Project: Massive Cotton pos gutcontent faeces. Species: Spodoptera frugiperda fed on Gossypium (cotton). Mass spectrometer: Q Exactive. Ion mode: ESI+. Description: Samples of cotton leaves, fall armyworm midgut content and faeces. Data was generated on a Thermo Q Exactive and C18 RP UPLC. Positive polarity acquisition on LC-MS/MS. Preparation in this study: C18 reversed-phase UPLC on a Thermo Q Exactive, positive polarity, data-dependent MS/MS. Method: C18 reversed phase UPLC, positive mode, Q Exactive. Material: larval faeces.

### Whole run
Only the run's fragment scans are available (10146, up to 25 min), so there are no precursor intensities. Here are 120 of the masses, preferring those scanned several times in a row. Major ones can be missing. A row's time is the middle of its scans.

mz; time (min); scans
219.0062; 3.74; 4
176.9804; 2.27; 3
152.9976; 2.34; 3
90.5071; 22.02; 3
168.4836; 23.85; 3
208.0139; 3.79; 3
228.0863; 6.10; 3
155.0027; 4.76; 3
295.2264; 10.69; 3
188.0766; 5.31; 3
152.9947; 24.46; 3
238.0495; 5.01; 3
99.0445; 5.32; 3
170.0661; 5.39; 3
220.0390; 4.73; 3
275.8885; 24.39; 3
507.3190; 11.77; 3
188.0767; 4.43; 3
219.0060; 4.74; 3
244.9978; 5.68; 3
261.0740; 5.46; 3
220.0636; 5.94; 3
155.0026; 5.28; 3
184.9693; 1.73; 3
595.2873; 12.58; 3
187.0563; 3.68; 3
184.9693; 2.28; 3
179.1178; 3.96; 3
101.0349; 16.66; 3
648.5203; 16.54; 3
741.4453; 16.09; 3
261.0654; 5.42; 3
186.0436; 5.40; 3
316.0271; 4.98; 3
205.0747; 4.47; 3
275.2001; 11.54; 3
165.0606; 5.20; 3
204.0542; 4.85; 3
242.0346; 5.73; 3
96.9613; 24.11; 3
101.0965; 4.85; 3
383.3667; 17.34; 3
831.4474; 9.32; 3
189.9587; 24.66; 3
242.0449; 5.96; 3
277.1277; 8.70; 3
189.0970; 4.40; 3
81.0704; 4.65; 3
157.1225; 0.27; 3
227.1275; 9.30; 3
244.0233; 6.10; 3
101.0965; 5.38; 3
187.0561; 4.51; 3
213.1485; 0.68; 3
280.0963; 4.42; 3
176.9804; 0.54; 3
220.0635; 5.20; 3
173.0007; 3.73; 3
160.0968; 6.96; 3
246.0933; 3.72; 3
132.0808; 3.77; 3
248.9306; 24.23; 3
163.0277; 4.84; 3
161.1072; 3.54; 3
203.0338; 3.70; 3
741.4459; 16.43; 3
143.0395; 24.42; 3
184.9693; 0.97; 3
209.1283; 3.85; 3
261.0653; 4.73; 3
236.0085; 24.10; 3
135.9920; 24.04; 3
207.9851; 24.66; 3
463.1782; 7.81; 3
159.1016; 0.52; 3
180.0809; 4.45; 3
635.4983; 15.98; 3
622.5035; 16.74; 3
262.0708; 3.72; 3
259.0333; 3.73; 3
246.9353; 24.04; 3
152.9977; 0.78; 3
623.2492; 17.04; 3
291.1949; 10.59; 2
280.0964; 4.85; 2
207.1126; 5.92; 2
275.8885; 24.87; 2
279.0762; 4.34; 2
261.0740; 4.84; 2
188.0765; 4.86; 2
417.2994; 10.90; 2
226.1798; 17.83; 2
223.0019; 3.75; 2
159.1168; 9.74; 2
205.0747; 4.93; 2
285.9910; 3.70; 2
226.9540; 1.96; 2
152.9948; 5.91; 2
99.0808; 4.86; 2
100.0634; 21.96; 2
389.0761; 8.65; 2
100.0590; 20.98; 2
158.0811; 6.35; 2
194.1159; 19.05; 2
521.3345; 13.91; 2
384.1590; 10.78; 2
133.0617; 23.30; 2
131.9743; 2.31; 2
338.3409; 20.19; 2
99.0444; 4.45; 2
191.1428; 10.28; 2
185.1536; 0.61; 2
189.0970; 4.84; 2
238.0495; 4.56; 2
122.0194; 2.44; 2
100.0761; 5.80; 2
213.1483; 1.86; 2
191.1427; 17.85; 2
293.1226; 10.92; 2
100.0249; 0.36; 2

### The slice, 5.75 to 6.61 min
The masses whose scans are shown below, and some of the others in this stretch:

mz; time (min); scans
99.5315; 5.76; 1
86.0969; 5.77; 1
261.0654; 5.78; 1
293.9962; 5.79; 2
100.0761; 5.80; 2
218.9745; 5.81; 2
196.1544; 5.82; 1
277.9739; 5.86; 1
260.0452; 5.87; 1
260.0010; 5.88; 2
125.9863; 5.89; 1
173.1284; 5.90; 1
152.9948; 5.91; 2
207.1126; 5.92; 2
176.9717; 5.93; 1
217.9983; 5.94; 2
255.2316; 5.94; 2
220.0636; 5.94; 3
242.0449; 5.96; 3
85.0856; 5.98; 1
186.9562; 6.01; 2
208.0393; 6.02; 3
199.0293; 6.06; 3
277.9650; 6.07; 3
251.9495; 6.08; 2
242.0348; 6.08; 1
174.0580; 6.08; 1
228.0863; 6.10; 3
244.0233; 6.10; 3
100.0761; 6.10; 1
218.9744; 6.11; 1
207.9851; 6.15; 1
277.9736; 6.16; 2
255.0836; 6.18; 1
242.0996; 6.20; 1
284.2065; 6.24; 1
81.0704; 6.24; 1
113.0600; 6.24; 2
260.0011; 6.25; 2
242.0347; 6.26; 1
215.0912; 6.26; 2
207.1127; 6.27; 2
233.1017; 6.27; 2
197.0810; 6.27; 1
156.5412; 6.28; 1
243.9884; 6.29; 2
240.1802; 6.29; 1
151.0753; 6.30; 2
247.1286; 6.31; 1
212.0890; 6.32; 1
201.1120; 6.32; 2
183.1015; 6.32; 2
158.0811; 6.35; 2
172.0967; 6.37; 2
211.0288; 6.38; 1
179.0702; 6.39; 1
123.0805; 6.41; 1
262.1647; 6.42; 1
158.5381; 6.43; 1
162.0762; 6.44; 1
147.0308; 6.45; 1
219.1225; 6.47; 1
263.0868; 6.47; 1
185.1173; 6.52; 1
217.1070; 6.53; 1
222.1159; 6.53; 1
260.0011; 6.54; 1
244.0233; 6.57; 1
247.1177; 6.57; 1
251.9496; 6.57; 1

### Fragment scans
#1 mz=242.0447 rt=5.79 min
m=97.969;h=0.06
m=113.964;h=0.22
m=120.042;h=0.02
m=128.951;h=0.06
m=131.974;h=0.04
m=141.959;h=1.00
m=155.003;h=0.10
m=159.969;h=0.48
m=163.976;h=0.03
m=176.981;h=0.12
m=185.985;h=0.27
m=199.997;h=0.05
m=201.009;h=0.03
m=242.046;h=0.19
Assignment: The ion is C8H13NNaO4S+. This ion alone may not settle the call.

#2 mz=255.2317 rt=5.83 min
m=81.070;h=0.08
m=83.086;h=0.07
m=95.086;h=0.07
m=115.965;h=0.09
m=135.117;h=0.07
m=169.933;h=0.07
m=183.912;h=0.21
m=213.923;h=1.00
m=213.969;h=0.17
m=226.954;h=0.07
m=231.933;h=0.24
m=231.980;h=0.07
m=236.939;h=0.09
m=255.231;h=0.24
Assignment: Tentative composition C16H31O2+. This spectrum alone may not be enough to confirm it. Much of the strong signal is not assigned to this ion.

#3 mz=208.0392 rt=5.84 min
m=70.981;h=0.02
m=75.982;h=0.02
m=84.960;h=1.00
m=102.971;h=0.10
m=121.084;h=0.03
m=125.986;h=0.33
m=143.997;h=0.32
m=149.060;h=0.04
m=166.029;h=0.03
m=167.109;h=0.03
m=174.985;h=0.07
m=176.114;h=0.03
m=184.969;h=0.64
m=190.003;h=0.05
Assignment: Reads as calcium adduct ion (CaC7H10N3O2+). Estimated probability 0.66.

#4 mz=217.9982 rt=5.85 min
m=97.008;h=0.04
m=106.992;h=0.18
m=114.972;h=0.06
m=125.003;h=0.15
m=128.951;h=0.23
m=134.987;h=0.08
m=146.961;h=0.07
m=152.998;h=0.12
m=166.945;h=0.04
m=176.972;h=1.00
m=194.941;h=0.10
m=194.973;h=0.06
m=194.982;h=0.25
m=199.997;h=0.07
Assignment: Reads as inorganic or metal-containing ion. Estimated probability 0.80.

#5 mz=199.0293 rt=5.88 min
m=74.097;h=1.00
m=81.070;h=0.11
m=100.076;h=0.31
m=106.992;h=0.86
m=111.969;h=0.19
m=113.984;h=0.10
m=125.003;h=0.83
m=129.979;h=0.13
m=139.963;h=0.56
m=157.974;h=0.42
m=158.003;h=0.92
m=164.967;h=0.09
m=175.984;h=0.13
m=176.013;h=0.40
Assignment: Formula: undetermined. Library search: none.

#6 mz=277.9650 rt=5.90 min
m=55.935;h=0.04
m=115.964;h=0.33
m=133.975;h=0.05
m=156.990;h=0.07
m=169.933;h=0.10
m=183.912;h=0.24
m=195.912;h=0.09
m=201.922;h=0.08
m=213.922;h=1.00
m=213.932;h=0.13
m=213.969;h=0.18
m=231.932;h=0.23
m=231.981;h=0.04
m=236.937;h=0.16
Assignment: Reads as inorganic or metal-containing ion. Estimated probability 0.80.

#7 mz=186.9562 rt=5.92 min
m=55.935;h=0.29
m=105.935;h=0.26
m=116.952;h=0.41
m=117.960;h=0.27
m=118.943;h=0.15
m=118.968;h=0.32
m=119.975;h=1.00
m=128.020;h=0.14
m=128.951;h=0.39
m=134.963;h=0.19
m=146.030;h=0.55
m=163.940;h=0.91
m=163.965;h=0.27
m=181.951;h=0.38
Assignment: Reads as inorganic or metal-containing ion. Estimated probability 0.80.

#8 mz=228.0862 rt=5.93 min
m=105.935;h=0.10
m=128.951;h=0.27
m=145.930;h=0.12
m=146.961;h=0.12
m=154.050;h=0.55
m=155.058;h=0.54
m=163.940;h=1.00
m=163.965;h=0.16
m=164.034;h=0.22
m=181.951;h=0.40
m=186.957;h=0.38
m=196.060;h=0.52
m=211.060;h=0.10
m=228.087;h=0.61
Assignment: Mass differences fit NH3 to 211.060, CH4O to 196.060. By mass alone: 154.050 C7H8NO3+. Formula: undetermined. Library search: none.

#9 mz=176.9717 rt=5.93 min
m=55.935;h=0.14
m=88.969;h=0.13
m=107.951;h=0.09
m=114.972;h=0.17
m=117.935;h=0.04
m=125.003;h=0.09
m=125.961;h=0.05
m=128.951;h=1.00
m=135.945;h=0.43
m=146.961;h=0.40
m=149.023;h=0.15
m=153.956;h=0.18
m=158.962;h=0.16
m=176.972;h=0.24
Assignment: Reads as inorganic or metal-containing ion. Estimated probability 0.80.

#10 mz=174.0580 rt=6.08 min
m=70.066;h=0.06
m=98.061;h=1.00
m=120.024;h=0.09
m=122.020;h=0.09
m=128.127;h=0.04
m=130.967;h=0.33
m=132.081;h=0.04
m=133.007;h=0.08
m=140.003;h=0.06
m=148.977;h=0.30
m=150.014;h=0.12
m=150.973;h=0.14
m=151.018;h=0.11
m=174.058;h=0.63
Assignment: Ion C7H12NO2S+, likely [M+H]+ of C7H11NO2S; structure open.

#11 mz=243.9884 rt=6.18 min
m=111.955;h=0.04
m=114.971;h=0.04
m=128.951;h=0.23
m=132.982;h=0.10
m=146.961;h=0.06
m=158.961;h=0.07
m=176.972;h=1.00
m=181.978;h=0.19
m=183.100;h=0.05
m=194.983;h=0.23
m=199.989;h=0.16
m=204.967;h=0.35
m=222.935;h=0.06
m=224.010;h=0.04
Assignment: Reads as inorganic or metal-containing ion. Estimated probability 0.80.

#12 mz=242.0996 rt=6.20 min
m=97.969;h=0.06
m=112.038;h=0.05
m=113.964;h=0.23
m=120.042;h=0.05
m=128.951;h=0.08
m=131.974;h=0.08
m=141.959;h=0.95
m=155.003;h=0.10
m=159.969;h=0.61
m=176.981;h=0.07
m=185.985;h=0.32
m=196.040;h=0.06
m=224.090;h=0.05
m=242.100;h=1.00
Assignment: The ion is C9H17NNaO5+. This ion alone may not settle the call. Much of the strong signal is not assigned to this ion.

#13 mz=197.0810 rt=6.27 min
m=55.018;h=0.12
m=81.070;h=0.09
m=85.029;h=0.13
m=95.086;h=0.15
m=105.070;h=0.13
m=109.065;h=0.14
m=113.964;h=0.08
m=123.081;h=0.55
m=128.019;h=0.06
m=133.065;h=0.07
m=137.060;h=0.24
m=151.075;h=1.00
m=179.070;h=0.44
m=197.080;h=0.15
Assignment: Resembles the [M+H]+ spectrum of Terrein (CCCC1CC(=O)C(=O)C1=O, m/z 155.0703); the precursor differs by +C2H2O. Ion C10H13O4+, neutral C10H12O4. The link is tentative.
Annotated peaks: 55.018 C3H3O+; 81.070 C6H9+; 85.029 C4H5O2+; 109.065 C7H9O+ (C3H4O3 lost); 123.081 C8H11O+ (C2H2O3 lost); 133.065 C9H9O+ (CH2O2 + H2O lost); 137.060 C8H9O2+ (C2H4O2 lost); 151.075 C9H11O2+ (CH2O2 lost); 179.070 C10H11O3+ (H2O lost); 197.080 precursor

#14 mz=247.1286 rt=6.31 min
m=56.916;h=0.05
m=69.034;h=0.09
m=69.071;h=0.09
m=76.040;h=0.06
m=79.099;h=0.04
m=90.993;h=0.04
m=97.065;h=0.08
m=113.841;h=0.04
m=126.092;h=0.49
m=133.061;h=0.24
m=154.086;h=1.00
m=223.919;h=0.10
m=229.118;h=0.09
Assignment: Ion C10H19N2O5+, likely [M+H]+ of C10H18N2O5; structure open. Estimated probability 0.99. Likely class: Carboxylic acids and derivatives.
Structure candidates for C10H18N2O5 [M+H]+, most likely first: CCCC(O)CC(=O)NCC(=O)NCC(=O)O (in silico), p=0.08; CCC(O)CCC(=O)NCC(=O)NCC(=O)O (in silico), p=0.04; not listed, p=0.88
Annotated peaks: 69.034 C4H5O+; 69.071 C5H9+; 76.040 C2H6NO2+; 97.065 C6H9O+; 126.092 C7H12NO+; 133.061 C4H9N2O3+; 154.086 C8H12NO2+ (C2H7NO3 lost); 229.118 C10H17N2O4+ (H2O lost)

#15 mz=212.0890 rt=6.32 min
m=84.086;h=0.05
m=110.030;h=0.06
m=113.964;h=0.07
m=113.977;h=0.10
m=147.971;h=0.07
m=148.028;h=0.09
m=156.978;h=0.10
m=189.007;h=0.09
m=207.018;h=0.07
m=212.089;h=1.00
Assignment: The ion is C8H15NNaO4+. This ion alone may not settle the call.

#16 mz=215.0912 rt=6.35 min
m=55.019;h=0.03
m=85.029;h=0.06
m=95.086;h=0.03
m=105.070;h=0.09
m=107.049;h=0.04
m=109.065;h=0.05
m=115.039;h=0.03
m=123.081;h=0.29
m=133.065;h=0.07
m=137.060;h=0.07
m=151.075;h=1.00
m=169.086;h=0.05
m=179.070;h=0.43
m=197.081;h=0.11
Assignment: Ion C10H15O5+, likely [M+H]+ of C10H14O5; structure open. Estimated probability 0.87.
Annotated peaks: 85.029 C4H5O2+; 105.070 C8H9+; 107.049 C7H7O+; 109.065 C7H9O+; 123.081 C8H11O+ (C2H4O4 lost); 133.065 C9H9O+; 137.060 C8H9O2+ (C2H6O3 lost); 151.075 C9H11O2+ (CH2O2 + H2O lost); 169.086 C9H13O3+ (CH2O2 lost); 179.070 C10H11O3+ (2 H2O lost); 197.081 C10H13O4+ (H2O lost)

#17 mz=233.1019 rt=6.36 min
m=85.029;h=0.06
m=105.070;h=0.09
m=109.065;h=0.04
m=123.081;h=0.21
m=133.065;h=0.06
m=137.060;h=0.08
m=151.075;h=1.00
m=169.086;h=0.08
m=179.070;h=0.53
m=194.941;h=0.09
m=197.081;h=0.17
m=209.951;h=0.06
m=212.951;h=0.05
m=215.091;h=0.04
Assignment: Ion C10H17O6+, likely [M+H]+ of C10H16O6; structure open. Estimated probability 0.94.
Annotated peaks: 85.029 C4H5O2+; 105.070 C8H9+; 109.065 C7H9O+; 123.081 C8H11O+; 133.065 C9H9O+; 137.060 C8H9O2+; 151.075 C9H11O2+; 169.086 C9H13O3+ (CH2O2 + H2O lost); 179.070 C10H11O3+ (3 H2O lost); 197.081 C10H13O4+ (2 H2O lost); 215.091 C10H15O5+ (H2O lost)

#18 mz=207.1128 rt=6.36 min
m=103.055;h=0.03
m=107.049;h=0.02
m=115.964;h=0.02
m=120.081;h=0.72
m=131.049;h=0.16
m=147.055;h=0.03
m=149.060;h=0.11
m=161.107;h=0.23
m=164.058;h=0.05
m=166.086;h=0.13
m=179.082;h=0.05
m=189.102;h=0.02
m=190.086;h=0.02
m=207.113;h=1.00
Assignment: Ion C11H15N2O2+, likely [M+H]+ of C11H14N2O2; structure open. Estimated probability 0.98.
Structure candidates for C11H14N2O2 [M+H]+, most likely first: CC(=N)NC(Cc1ccccc1)C(=O)O (in silico), p=0.20; not listed, p=0.80
Annotated peaks: 103.055 C8H7+; 120.081 C8H10N+ (C3H5NO2 lost); 131.049 C9H7O+ (C2H8N2O lost); 149.060 C9H9O2+ (C2H6N2 lost); 161.107 C10H13N2+ (CH2O2 lost); 166.086 C9H12NO2+ (C2H3N lost); 179.082 C9H11N2O2+ (C2H4 lost); 207.113 precursor

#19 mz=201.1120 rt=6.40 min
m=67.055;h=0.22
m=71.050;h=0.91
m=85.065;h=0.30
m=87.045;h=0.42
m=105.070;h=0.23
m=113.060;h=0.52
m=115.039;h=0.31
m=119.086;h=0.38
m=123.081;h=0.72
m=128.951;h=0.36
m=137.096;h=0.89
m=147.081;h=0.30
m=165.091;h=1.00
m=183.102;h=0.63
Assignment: The ion is C10H17O4+. Estimated probability 0.99.
Annotated peaks: 67.055 C5H7+; 71.050 C4H7O+; 85.065 C5H9O+; 87.045 C4H7O2+; 105.070 C8H9+; 113.060 C6H9O2+ (C4H8O2 lost); 115.039 C5H7O3+ (C5H10O lost); 119.086 C9H11+; 123.081 C8H11O+ (C2H6O3 lost); 137.096 C9H13O+ (CH2O2 + H2O lost); 147.081 C10H11O+ (3 H2O lost); 165.091 C10H13O2+ (2 H2O lost); 183.102 C10H15O3+ (H2O lost)

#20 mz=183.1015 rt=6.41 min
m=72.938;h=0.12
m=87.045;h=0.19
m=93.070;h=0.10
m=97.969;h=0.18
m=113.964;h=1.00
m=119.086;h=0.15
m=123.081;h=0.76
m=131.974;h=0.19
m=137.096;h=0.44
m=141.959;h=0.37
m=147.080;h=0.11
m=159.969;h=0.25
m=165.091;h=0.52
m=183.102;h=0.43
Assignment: Ion C10H15O3+, likely [M+H]+ of C10H14O3; structure open. Estimated probability 0.77.
Annotated peaks: 87.045 C4H7O2+ (C6H8O lost); 93.070 C7H9+ (C3H6O3 lost); 119.086 C9H11+ (CH2O2 + H2O lost); 123.081 C8H11O+ (C2H4O2 lost); 137.096 C9H13O+ (CH2O2 lost); 147.080 C10H11O+ (2 H2O lost); 165.091 C10H13O2+ (H2O lost); 183.102 precursor

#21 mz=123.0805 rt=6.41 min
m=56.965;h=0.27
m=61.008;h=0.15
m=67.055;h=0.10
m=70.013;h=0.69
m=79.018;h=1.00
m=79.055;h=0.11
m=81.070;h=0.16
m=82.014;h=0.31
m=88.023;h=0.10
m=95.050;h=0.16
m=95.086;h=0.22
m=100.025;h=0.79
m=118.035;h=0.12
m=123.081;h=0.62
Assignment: Ion C8H11O+, likely [M+H]+ of C8H10O; structure open.

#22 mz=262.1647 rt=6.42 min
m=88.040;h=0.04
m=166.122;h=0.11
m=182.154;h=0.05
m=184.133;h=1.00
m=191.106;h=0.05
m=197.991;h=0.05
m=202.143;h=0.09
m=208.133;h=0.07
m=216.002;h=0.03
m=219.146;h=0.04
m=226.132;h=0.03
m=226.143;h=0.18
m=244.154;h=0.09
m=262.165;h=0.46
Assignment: Ion C12H24NO5+, likely [M+H]+ of C12H23NO5; structure open. Estimated probability 0.94.
Annotated peaks: 88.040 C3H6NO2+; 166.122 C10H16NO+; 182.154 C11H20NO+ (CH4O4 lost); 184.133 C10H18NO2+ (C2H6O3 lost); 191.106 C12H15O2+; 202.143 C10H20NO3+ (C2H4O2 lost); 208.133 C12H18NO2+ (3 H2O lost); 226.143 C12H20NO3+ (2 H2O lost); 262.165 precursor

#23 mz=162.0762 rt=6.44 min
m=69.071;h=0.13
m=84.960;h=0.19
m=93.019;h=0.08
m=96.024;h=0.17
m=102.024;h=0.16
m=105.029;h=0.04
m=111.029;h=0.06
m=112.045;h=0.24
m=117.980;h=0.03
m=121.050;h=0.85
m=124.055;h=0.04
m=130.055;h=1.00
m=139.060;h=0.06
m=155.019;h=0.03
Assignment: The ion is C6H12NO4+. Much of the strong signal is not assigned to this ion.

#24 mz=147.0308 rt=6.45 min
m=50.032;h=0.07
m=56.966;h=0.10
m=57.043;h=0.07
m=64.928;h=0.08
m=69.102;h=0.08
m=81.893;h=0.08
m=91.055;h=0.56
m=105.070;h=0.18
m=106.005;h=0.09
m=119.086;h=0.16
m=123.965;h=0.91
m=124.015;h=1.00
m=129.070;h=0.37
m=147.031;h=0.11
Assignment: Formula: undetermined. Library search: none.

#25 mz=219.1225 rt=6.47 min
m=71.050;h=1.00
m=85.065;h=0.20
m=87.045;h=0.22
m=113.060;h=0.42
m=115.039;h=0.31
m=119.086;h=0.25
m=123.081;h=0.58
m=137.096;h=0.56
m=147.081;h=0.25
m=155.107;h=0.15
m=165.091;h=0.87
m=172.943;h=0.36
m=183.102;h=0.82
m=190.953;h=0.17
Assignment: Ion C10H19O5+, likely [M+H]+ of C10H18O5; structure open. Estimated probability 0.94.
Annotated peaks: 71.050 C4H7O+; 85.065 C5H9O+; 87.045 C4H7O2+; 113.060 C6H9O2+; 115.039 C5H7O3+; 119.086 C9H11+; 123.081 C8H11O+; 137.096 C9H13O+; 147.081 C10H11O+; 155.107 C9H15O2+ (CH2O2 + H2O lost); 165.091 C10H13O2+ (3 H2O lost); 183.102 C10H15O3+ (2 H2O lost)

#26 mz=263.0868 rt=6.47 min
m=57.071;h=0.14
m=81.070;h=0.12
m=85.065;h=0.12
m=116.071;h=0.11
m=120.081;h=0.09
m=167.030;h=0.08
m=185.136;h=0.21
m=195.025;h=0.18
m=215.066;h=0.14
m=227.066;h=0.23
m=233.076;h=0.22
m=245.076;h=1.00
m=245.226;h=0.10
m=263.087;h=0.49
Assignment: Comes out with scan 25, and the two masses fit one molecule, C10H18O5, as [M+H]+ there and [M+2Na-H]+ here. Going by this scan only: C9H15N2O7+ fits the precursor's mass; [M+H]+ of C9H14N2O7. Structure not assigned.
Annotated peaks: 57.071 C4H9+; 81.070 C6H9+; 85.065 C5H9O+; 116.071 C5H10NO2+; 120.081 C8H10N+; 167.030 C3H7N2O6+ (C6H8O lost); 195.025 C4H7N2O7+ (C5H8 lost); 227.066 C9H11N2O5+ (2 H2O lost); 245.076 C9H13N2O6+ (H2O lost); 263.087 precursor

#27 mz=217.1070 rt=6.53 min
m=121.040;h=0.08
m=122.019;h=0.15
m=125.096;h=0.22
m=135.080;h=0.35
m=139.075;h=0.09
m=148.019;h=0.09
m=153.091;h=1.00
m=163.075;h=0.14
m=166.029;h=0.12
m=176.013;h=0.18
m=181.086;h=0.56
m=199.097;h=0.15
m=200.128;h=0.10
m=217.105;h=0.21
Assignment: Ion C10H17O5+, likely [M+H]+ of C10H16O5; structure open. Estimated probability 0.89.
Annotated peaks: 125.096 C8H13O+ (C2H4O4 lost); 135.080 C9H11O+; 139.075 C8H11O2+ (C2H6O3 lost); 153.091 C9H13O2+ (CH2O2 + H2O lost); 163.075 C10H11O2+ (3 H2O lost); 181.086 C10H13O3+ (2 H2O lost); 199.097 C10H15O4+ (H2O lost); 217.105 precursor

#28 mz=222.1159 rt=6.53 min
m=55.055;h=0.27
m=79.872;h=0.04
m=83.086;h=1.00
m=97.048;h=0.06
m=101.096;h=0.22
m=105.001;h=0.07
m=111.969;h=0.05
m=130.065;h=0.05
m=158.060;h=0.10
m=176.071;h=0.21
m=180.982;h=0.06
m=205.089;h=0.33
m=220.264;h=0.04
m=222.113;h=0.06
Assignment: The ion is C9H20NO3S+. Estimated probability 0.95.
Annotated peaks: 55.055 C4H7+; 83.086 C6H11+; 101.096 C6H13O+; 105.001 C3H5O2S+; 205.089 C9H17O3S+ (NH3 lost)

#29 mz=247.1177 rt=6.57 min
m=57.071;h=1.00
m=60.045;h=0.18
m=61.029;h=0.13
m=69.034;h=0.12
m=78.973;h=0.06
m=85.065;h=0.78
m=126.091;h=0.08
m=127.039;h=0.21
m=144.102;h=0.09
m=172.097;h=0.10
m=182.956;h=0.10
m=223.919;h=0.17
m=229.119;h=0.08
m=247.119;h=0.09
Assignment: The ion is C11H19O6+. Estimated probability 0.98.
Annotated peaks: 57.071 C4H9+; 61.029 C2H5O2+; 69.034 C4H5O+; 85.065 C5H9O+; 127.039 C6H7O3+; 247.119 precursor

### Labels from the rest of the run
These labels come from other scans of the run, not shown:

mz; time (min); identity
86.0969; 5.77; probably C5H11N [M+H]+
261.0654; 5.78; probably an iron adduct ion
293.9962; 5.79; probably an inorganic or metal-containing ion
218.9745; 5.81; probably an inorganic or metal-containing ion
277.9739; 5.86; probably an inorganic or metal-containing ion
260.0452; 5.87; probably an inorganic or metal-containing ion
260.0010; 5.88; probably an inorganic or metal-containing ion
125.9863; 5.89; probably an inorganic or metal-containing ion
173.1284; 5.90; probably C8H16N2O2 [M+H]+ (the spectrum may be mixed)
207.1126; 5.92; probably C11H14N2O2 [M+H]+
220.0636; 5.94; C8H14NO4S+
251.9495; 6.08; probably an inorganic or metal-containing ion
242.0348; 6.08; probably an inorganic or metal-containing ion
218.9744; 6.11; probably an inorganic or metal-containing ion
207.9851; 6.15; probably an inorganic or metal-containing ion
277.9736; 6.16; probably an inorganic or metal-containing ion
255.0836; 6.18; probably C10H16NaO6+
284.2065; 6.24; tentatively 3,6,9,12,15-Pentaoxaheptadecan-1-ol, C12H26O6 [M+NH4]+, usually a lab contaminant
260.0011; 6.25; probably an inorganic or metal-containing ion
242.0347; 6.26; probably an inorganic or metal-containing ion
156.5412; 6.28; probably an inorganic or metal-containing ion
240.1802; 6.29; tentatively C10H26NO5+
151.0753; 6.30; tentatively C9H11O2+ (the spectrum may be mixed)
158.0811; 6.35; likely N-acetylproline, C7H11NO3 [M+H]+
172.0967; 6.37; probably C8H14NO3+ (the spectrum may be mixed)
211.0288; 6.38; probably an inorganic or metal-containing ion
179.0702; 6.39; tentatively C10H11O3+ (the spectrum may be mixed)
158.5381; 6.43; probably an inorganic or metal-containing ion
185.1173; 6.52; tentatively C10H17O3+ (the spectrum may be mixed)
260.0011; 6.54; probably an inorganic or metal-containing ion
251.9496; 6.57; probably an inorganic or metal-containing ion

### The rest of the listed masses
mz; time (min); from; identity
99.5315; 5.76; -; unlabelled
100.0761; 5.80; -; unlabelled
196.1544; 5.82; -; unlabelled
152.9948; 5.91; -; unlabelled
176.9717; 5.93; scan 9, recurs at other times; probably an inorganic or metal-containing ion (perhaps background, or a peak's tail)
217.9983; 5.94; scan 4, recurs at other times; probably an inorganic or metal-containing ion (perhaps background, or a peak's tail)
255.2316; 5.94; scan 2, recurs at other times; tentatively C16H31O2+ (the spectrum may be mixed) (perhaps background, or a peak's tail)
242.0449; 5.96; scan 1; probably C8H13NNaO4S+
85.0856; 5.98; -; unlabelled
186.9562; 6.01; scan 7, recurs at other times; probably an inorganic or metal-containing ion (perhaps background, or a peak's tail)
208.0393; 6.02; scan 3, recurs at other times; probably a calcium adduct ion (perhaps background, or a peak's tail)
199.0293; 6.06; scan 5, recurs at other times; unlabelled (perhaps background, or a peak's tail)
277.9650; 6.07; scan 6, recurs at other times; probably an inorganic or metal-containing ion (perhaps background, or a peak's tail)
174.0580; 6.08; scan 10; probably C7H11NO2S [M+H]+
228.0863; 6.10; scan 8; unlabelled
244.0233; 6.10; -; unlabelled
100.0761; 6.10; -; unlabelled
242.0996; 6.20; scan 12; probably C9H17NNaO5+ (the spectrum may be mixed)
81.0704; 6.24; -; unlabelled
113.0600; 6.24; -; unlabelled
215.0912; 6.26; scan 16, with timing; probably [M+H-H2O]+ of the molecule that gives 233.1017 (C10H16O6)
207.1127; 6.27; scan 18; probably C11H14N2O2 [M+H]+
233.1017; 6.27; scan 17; probably C10H16O6 [M+H]+
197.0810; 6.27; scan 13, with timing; probably [M+H-2H2O]+ of the molecule that gives 233.1017 (C10H16O6)
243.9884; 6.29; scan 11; probably an inorganic or metal-containing ion
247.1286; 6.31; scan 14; probably C10H18N2O5 [M+H]+
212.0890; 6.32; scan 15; probably C8H15NNaO4+
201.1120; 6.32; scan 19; C10H17O4+
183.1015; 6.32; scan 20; probably C10H14O3 [M+H]+
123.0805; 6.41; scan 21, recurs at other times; probably C8H10O [M+H]+ (perhaps background, or a peak's tail)
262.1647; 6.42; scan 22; probably C12H23NO5 [M+H]+
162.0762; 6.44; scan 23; probably C6H12NO4+ (the spectrum may be mixed)
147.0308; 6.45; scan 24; unlabelled
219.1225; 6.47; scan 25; probably C10H18O5 [M+H]+
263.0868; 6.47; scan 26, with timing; probably C9H14N2O7 [M+H]+, though it may just be [M+2Na-H]+ of the molecule that gives 219.1225 (C10H18O5)
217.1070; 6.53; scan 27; probably C10H16O5 [M+H]+
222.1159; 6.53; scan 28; C9H20NO3S+
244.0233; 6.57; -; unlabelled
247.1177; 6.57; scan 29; C11H19O6+

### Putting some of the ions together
- At 6.27 min, 3 masses probably come from one molecule, C10H16O6: 233.1017 [M+H]+, 215.0912 [M+H-H2O]+ and 197.0810 [M+H-2H2O]+.